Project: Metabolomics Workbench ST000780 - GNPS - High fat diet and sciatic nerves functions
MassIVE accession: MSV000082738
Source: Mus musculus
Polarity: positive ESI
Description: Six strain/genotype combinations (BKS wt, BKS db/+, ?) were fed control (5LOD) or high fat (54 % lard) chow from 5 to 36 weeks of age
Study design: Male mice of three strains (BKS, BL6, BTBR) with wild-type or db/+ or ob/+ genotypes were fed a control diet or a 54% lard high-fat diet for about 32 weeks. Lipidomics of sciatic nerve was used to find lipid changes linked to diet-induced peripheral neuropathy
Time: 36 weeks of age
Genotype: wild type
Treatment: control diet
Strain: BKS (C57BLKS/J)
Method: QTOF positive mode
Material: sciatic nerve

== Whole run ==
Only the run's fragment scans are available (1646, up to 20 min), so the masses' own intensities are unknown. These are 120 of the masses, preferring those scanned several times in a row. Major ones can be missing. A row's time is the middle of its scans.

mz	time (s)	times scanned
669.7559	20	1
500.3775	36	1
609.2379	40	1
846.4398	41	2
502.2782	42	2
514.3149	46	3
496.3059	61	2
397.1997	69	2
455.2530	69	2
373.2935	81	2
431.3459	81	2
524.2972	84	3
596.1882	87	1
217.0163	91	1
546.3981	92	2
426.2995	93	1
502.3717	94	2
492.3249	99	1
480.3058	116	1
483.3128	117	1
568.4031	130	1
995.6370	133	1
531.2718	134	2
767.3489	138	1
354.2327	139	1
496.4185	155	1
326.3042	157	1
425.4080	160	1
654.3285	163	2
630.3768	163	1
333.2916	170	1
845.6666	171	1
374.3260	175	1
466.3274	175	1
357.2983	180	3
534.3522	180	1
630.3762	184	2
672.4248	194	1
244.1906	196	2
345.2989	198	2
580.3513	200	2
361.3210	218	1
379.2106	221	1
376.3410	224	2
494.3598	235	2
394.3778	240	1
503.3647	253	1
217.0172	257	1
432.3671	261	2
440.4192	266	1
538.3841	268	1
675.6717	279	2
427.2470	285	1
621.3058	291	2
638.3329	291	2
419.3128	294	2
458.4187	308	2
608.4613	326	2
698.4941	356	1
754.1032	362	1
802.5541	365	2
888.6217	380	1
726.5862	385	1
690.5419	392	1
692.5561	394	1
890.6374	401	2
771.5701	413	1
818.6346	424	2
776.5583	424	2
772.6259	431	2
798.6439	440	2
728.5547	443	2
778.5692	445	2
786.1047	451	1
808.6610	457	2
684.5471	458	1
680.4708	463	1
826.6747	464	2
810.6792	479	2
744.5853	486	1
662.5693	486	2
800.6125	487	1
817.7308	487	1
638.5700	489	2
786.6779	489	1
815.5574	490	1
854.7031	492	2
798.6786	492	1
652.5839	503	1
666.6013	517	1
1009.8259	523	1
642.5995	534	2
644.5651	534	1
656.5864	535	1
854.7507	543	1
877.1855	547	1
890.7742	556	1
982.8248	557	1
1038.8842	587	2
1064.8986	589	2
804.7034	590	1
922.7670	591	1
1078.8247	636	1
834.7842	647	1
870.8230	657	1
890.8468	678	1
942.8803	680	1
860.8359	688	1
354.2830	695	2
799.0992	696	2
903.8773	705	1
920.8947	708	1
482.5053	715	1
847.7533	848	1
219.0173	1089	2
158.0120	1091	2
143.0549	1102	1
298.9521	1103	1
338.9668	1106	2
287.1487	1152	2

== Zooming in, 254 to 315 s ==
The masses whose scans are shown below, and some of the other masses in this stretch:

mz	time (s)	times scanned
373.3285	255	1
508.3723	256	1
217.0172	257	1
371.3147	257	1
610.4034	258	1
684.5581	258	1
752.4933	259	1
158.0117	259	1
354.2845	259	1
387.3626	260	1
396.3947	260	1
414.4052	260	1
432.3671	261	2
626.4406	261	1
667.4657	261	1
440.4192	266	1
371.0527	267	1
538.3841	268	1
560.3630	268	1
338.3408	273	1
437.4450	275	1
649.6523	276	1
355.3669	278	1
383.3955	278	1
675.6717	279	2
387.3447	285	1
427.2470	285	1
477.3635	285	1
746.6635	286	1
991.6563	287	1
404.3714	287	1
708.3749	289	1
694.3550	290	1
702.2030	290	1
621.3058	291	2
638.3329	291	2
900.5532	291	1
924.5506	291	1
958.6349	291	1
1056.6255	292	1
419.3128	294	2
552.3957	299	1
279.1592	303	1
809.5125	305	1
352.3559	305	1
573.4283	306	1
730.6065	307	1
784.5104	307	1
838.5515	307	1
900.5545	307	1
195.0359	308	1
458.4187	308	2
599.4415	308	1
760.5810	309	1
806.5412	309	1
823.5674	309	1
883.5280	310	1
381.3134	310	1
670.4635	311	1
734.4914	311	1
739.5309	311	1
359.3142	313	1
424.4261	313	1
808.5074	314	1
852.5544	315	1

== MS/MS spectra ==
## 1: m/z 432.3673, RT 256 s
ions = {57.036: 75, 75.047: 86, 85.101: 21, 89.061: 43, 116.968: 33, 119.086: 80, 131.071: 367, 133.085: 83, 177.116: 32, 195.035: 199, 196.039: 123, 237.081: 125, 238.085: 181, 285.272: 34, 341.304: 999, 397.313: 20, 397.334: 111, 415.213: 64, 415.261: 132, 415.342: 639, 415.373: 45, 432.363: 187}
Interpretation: Ion formula probably C24H50NO5+.
Assigned peaks:
415.342 = C24H47O5+ (NH3 lost)
397.334 = C24H45O4+ (H2O + NH3 lost)
341.304 = C21H41O3+ (C3H9NO2 lost)
131.071 = C6H11O3+
119.086 = C9H11+

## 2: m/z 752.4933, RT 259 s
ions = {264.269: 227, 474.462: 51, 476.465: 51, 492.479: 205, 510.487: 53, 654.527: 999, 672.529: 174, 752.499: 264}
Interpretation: C38H74NO11S+; most likely C38H73NO11S as [M+H]+. No structure assigned.
Assigned peaks:
752.499 = C38H74NO11S+ precursor
654.527 = C38H72NO7+ (H2O4S lost)
510.487 = C32H64NO3+
492.479 = C32H62NO2+
264.269 = C18H34N+

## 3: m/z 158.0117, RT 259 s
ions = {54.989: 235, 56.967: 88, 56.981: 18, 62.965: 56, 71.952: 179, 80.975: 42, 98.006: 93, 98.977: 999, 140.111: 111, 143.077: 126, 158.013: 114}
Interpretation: Likely inorganic or metal-containing ion.

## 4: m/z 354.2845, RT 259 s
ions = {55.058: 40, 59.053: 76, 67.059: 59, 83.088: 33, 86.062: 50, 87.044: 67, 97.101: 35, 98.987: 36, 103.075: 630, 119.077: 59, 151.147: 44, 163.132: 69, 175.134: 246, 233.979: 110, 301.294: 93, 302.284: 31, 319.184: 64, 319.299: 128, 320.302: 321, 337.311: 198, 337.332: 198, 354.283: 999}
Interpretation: Ion formula probably C17H40NO6+. This scan alone may not settle the call.

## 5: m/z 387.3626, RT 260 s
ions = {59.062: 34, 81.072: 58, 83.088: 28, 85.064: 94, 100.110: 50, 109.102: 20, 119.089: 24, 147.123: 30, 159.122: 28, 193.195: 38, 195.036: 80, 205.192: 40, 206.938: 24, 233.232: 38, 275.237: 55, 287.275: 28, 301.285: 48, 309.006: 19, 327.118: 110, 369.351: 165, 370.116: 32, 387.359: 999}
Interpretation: Ion formula probably C27H47O+. This scan alone may not settle the call.

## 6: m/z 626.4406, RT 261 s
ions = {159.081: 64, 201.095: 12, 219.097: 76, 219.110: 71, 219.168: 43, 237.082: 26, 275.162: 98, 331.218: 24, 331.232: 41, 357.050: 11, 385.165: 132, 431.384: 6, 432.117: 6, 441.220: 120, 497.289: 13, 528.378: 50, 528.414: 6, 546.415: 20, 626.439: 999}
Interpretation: Ion formula probably C38H60NO6+. This scan alone may not settle the call.

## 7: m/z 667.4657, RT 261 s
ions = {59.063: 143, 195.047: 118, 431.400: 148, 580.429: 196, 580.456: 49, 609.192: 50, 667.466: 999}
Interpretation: Ion formula probably C40H63N2O6+. Another ion of the same compound would help confirm this.

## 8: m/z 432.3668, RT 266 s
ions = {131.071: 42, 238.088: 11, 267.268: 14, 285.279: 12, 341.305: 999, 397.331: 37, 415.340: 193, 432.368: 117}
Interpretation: C24H50NO5+; most likely C24H46O5 as [M+NH4]+. No structure assigned.
Assigned peaks:
432.368 = C24H50NO5+ precursor
415.340 = C24H47O5+ (NH3 lost)
341.305 = C21H41O3+ (C3H9NO2 lost)
131.071 = C6H11O3+

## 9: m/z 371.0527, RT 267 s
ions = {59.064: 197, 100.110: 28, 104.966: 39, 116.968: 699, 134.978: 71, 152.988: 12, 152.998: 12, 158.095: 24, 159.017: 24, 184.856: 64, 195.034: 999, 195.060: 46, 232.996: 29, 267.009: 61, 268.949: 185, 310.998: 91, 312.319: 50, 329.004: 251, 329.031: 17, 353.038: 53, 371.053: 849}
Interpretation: Likely metal adduct ion.

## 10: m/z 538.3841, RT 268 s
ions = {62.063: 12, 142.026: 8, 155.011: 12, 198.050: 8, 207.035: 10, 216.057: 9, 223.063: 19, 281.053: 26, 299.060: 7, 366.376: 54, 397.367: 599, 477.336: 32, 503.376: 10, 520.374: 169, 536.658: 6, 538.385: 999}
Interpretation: Level 3: LPE 22:0 | C27H56NO7P | [M+H]+.
Assigned peaks:
538.385 = C27H57NO7P+ precursor
520.374 = C27H55NO6P+ (H2O lost)
477.336 = C25H50O6P+ (C2H7NO lost)
397.367 = C25H49O3+ (C2H8NO4P lost)
366.376 = C24H48NO+ (C3H9O6P lost)

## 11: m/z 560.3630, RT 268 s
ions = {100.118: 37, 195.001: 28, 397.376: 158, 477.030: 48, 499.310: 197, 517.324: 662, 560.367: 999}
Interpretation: Appears at about the same time as scan 10, and together they fit one molecule, C27H56NO7P, as [M+H]+ there and [M+Na]+ here. A weak lead: LPE 22:0, C27H56NO7P, [M+Na]+. Another ion of the same compound would help confirm this.
Assigned peaks:
560.367 = C27H56NNaO7P+ precursor
517.324 = C25H51NaO7P+ (C2H5N lost)

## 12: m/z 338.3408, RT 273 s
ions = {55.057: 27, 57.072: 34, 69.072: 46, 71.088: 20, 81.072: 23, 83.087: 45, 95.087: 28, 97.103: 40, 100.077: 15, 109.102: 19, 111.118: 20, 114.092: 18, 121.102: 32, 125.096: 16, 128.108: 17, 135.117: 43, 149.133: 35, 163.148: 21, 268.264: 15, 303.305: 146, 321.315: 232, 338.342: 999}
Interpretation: Ion formula C22H44NO+; adduct and structure open.
Assigned peaks:
338.342 = C22H44NO+ precursor
321.315 = C22H41O+ (NH3 lost)
303.305 = C22H39+ (H2O + NH3 lost)
268.264 = C17H34NO+ (C5H10 lost)
163.148 = C12H19+
149.133 = C11H17+
135.117 = C10H15+
128.108 = C7H14NO+
125.096 = C8H13O+
121.102 = C9H13+
114.092 = C6H12NO+
111.118 = C8H15+
109.102 = C8H13+
100.077 = C5H10NO+

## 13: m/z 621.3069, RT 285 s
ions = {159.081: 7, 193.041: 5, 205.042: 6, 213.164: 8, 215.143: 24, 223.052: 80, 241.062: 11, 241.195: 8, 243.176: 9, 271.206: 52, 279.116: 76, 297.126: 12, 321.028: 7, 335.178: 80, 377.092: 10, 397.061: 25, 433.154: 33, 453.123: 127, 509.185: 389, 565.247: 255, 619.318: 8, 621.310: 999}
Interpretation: C33H51O7P2+; most likely C33H50O7P2 as [M+H]+. No structure assigned.
Assigned peaks:
621.310 = C33H51O7P2+ precursor
565.247 = C29H43O7P2+ (C4H8 lost)
509.185 = C25H35O7P2+ (C8H16 lost)
453.123 = C21H27O7P2+ (C12H24 lost)
433.154 = C19H31O7P2+ (C14H20 lost)
397.061 = C17H19O7P2+
271.206 = C19H27O+
223.052 = C11H12O3P+
215.143 = C15H19O+

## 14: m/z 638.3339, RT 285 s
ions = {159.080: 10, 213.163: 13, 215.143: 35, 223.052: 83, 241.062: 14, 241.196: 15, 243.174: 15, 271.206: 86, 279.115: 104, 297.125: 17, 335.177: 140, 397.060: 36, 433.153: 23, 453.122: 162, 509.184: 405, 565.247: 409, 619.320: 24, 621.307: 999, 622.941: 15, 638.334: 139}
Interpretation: Comes out with scan 13, and the two masses fit one molecule, C33H50O7P2, as [M+H]+ there and [M+NH4]+ here. The ion is then C33H54NO7P2+.
Candidates for C33H50O7P2 [M+NH4]+, with the chance of each:
CC(C)(C)c1ccc(OP2OCC3(CO2)COP(=O)(Oc2ccc(C(C)(C)C)cc2C(C)(C)C)OC3)c(C(C)(C)C)c1 0.39
none of these 0.61
Assigned peaks:
638.334 = C33H54NO7P2+ precursor
621.307 = C33H51O7P2+ (NH3 lost)
565.247 = C29H43O7P2+ (C4H11N lost)
509.184 = C25H35O7P2+ (C8H19N lost)
453.122 = C21H27O7P2+ (C12H27N lost)
271.206 = C19H27O+
223.052 = C11H12O3P+

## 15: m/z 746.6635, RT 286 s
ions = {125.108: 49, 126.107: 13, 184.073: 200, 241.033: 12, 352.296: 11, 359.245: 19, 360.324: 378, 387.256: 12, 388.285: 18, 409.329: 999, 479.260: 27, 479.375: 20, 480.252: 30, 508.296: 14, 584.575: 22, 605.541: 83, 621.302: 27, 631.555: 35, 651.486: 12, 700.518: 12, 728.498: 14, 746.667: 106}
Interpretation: Formula candidates: C47H88NO5+ 0.52. Top candidate: [M+NH4]+ of C47H84O5. If C47H88NO5+: fragments: 409.329 C25H45O4+, 360.324 C24H42NO+.

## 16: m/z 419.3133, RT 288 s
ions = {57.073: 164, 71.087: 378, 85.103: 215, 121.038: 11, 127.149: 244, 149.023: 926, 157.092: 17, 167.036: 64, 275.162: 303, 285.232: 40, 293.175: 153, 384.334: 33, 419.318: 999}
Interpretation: Likely Diisononyl phthalate, CC(C)CCCCCCOC(=O)c1ccccc1C(=O)OCCCCCCC(C)C or a close isomer (C26H42O4, [M+H]+).
Assigned peaks:
419.318 = C26H43O4+ precursor
293.175 = C17H25O4+ (C9H18 lost)
275.162 = C17H23O3+ (C9H20O lost)
149.023 = C8H5O3+
127.149 = C9H19+

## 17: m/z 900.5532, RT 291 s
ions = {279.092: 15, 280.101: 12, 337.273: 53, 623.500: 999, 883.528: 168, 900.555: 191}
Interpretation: Fragments are those of a phosphatidylinositol. Mass fits PI 38:6, C47H79O13P, as [M+NH4]+.
Assigned peaks:
900.555 = C47H83NO13P+ precursor
883.528 = C47H80O13P+ (NH3 lost)
337.273 = C21H37O3+

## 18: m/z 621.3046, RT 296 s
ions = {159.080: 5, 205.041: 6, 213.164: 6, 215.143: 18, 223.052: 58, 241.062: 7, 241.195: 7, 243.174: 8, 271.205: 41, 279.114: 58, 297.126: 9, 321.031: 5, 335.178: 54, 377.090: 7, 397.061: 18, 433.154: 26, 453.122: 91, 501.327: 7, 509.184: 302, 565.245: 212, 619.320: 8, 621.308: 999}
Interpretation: C33H51O7P2+; most likely C33H50O7P2 as [M+H]+. No structure assigned. Class: Benzene and substituted derivatives.
Assigned peaks:
621.308 = C33H51O7P2+ precursor
565.245 = C29H43O7P2+ (C4H8 lost)
509.184 = C25H35O7P2+ (C8H16 lost)
453.122 = C21H27O7P2+ (C12H24 lost)
433.154 = C19H31O7P2+ (C14H20 lost)
397.061 = C17H19O7P2+
271.205 = C19H27O+
223.052 = C11H12O3P+
215.143 = C15H19O+

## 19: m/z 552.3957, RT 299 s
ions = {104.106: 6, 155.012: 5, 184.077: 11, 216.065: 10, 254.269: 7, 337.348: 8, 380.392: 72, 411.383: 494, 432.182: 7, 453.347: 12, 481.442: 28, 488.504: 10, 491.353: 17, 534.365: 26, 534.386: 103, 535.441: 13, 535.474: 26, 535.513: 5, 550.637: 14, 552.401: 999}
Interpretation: Ion formula probably C28H59NO7P+. This scan alone may not settle the call.
Assigned peaks:
552.401 = C28H59NO7P+ precursor
411.383 = C26H51O3+ (C2H8NO4P lost)

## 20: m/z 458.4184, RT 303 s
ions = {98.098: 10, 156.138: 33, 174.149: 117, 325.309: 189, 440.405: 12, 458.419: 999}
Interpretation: C27H56NO4+; most likely C27H55NO4 as [M+H]+. No structure assigned.
Candidates for C27H55NO4 [M+H]+, with the chance of each:
CCCCCCCCCCCCCCCCCC(=O)OC(C)CN(CC(C)O)CC(C)O (in silico) 0.10
none of these 0.90
Assigned peaks:
458.419 = C27H56NO4+ precursor
325.309 = C21H41O2+ (C6H15NO2 lost)
174.149 = C9H20NO2+
156.138 = C9H18NO+

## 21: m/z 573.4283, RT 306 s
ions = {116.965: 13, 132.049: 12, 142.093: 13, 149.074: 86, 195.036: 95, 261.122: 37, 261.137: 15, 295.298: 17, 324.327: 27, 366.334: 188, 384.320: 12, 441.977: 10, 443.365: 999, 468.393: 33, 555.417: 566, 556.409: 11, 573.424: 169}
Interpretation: C31H61N2O5S+; most likely C31H60N2O5S as [M+H]+. No structure assigned.
Candidates for C31H60N2O5S [M+H]+, with the chance of each:
CCCCCCCCCCCCCCCCCCCC(=O)SCCNC(=O)CCNC(=O)C(O)C(C)(C)CO (in silico) 0.21
none of these 0.79
Assigned peaks:
573.424 = C31H61N2O5S+ precursor
555.417 = C31H59N2O4S+ (H2O lost)
149.074 = C5H13N2OS+

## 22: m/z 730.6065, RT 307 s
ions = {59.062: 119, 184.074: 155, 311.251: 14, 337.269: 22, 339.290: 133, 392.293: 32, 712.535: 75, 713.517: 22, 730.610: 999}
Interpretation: Ion formula probably C42H85NO6P+.
Assigned peaks:
730.610 = C42H85NO6P+ precursor
339.290 = C21H39O3+
184.074 = C5H15NO4P+

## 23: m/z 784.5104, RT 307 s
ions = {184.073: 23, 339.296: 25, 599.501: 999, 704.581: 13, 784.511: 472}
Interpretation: Ion formula C42H75NO10P+; adduct and structure open. Class: Glycerophospholipids.
Assigned peaks:
784.511 = C42H75NO10P+ precursor
599.501 = C39H67O4+ (C3H8NO6P lost)

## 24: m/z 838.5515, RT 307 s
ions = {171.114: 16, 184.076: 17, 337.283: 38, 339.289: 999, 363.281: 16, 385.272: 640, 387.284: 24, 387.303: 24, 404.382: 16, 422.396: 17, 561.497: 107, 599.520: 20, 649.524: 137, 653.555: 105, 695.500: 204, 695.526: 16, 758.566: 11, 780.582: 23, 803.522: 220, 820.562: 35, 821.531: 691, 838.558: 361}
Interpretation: Ion formula probably C46H81NO10P+.
Assigned peaks:
838.558 = C46H81NO10P+ precursor
821.531 = C46H78O10P+ (NH3 lost)
803.522 = C46H76O9P+ (H2O + NH3 lost)
695.500 = C40H72O7P+ (C6H9NO3 lost)
653.555 = C43H73O4+ (C3H8NO6P lost)
339.289 = C21H39O3+

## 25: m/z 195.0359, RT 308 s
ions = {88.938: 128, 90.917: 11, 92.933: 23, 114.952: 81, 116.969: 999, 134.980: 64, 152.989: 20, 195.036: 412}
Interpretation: Likely inorganic or metal-containing ion.

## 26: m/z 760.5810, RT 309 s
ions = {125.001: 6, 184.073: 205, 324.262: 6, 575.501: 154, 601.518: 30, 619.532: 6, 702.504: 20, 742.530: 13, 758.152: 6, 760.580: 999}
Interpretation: Fragments are those of a phosphatidylcholine. Mass fits PC 34:1, C42H82NO8P, as [M+H]+. Only the total of carbons and double bonds is known.
Assigned peaks:
760.580 = C42H83NO8P+ precursor
702.504 = C38H73NO8P+ (C4H10 lost)
601.518 = C39H69O4+
575.501 = C37H67O4+
184.073 = C5H15NO4P+

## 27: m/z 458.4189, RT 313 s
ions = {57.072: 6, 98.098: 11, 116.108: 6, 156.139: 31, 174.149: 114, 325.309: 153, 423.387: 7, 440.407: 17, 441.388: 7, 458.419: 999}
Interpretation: C27H56NO4+; most likely C27H55NO4 as [M+H]+. No structure assigned.
Candidates for C27H55NO4 [M+H]+, with the chance of each:
CCCCCCCCCCCCCCCCCC(=O)OC(C)CN(CC(C)O)CC(C)O (in silico) 0.10
none of these 0.90
Assigned peaks:
458.419 = C27H56NO4+ precursor
440.407 = C27H54NO3+ (H2O lost)
325.309 = C21H41O2+ (C6H15NO2 lost)
174.149 = C9H20NO2+
156.139 = C9H18NO+
116.108 = C6H14NO+

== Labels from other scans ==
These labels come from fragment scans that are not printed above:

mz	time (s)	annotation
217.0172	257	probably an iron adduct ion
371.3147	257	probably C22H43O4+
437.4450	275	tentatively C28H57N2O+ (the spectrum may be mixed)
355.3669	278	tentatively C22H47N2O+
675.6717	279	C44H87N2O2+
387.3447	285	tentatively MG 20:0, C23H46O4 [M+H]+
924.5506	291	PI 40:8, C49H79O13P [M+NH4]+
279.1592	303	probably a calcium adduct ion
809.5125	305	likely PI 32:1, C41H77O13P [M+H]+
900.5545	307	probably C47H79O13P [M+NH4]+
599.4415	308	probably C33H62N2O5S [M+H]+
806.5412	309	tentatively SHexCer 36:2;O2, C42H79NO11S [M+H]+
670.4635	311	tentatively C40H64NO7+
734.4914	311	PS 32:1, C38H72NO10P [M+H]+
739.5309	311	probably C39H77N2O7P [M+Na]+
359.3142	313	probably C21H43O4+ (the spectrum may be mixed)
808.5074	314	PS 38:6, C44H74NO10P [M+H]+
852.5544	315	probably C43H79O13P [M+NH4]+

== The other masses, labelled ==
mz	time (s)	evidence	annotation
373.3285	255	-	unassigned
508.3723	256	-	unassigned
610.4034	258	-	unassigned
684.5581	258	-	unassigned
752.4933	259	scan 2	probably C38H73NO11S [M+H]+
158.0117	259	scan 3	probably an inorganic or metal-containing ion
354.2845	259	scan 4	tentatively C17H40NO6+
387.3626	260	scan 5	tentatively C27H47O+
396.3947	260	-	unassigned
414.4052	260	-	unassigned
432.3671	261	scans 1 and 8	probably C24H46O5 [M+NH4]+
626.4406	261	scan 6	tentatively C38H60NO6+
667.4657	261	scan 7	tentatively C40H63N2O6+
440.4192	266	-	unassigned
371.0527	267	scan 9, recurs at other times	probably a metal adduct ion (perhaps background, or a peak's tail)
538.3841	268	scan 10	LPE 22:0, C27H56NO7P [M+H]+
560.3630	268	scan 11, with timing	probably [M+Na]+ of the molecule that gives 538.3841 (LPE 22:0)
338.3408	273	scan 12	C22H44NO+
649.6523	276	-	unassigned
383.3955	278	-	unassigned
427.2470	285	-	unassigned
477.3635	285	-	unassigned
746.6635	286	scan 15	unassigned
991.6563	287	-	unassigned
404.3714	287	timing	probably [M+NH4]+ of the molecule that gives 387.3447 (tentatively MG 20:0)
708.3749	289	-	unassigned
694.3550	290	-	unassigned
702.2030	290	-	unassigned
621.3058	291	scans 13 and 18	probably C33H50O7P2 [M+H]+
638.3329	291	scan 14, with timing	probably [M+NH4]+ of the molecule that gives 621.3058 (C33H50O7P2)
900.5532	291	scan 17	PI 38:6, C47H79O13P [M+NH4]+
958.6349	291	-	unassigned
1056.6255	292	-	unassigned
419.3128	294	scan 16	likely Diisononyl phthalate or an isomer, C26H42O4 [M+H]+, usually a lab contaminant
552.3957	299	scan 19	tentatively C28H59NO7P+
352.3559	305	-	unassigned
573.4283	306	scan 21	probably C31H60N2O5S [M+H]+
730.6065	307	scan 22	tentatively C42H85NO6P+
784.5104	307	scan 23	C42H75NO10P+
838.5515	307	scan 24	tentatively C46H81NO10P+
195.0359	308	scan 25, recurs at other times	probably an inorganic or metal-containing ion (perhaps background, or a peak's tail)
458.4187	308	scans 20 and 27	probably C27H55NO4 [M+H]+
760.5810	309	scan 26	PC 34:1, C42H82NO8P [M+H]+
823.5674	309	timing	probably [M+NH4]+ of the molecule that gives 806.5412 (tentatively SHexCer 36:2;O2)
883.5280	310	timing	probably [M+H]+ of the molecule that gives 900.5545 (C47H79O13P)
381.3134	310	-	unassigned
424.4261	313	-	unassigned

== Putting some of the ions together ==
- At 268 s, 2 masses probably come from one molecule, LPE 22:0 (C27H56NO7P): 538.3841 [M+H]+ and 560.3630 [M+Na]+.
- At 285 s, 2 masses probably come from one molecule, tentatively MG 20:0 (C23H46O4): 387.3447 [M+H]+ and 404.3714 [M+NH4]+.
- At 291 s, 2 masses probably come from one molecule, C33H50O7P2: 621.3058 [M+H]+ and 638.3329 [M+NH4]+.
- At 307 s, 2 masses probably come from one molecule, C47H79O13P: 900.5545 [M+NH4]+ and 883.5280 [M+H]+.
- At 309 s, 2 masses probably come from one molecule, tentatively SHexCer 36:2;O2 (C42H79NO11S): 806.5412 [M+H]+ and 823.5674 [M+NH4]+.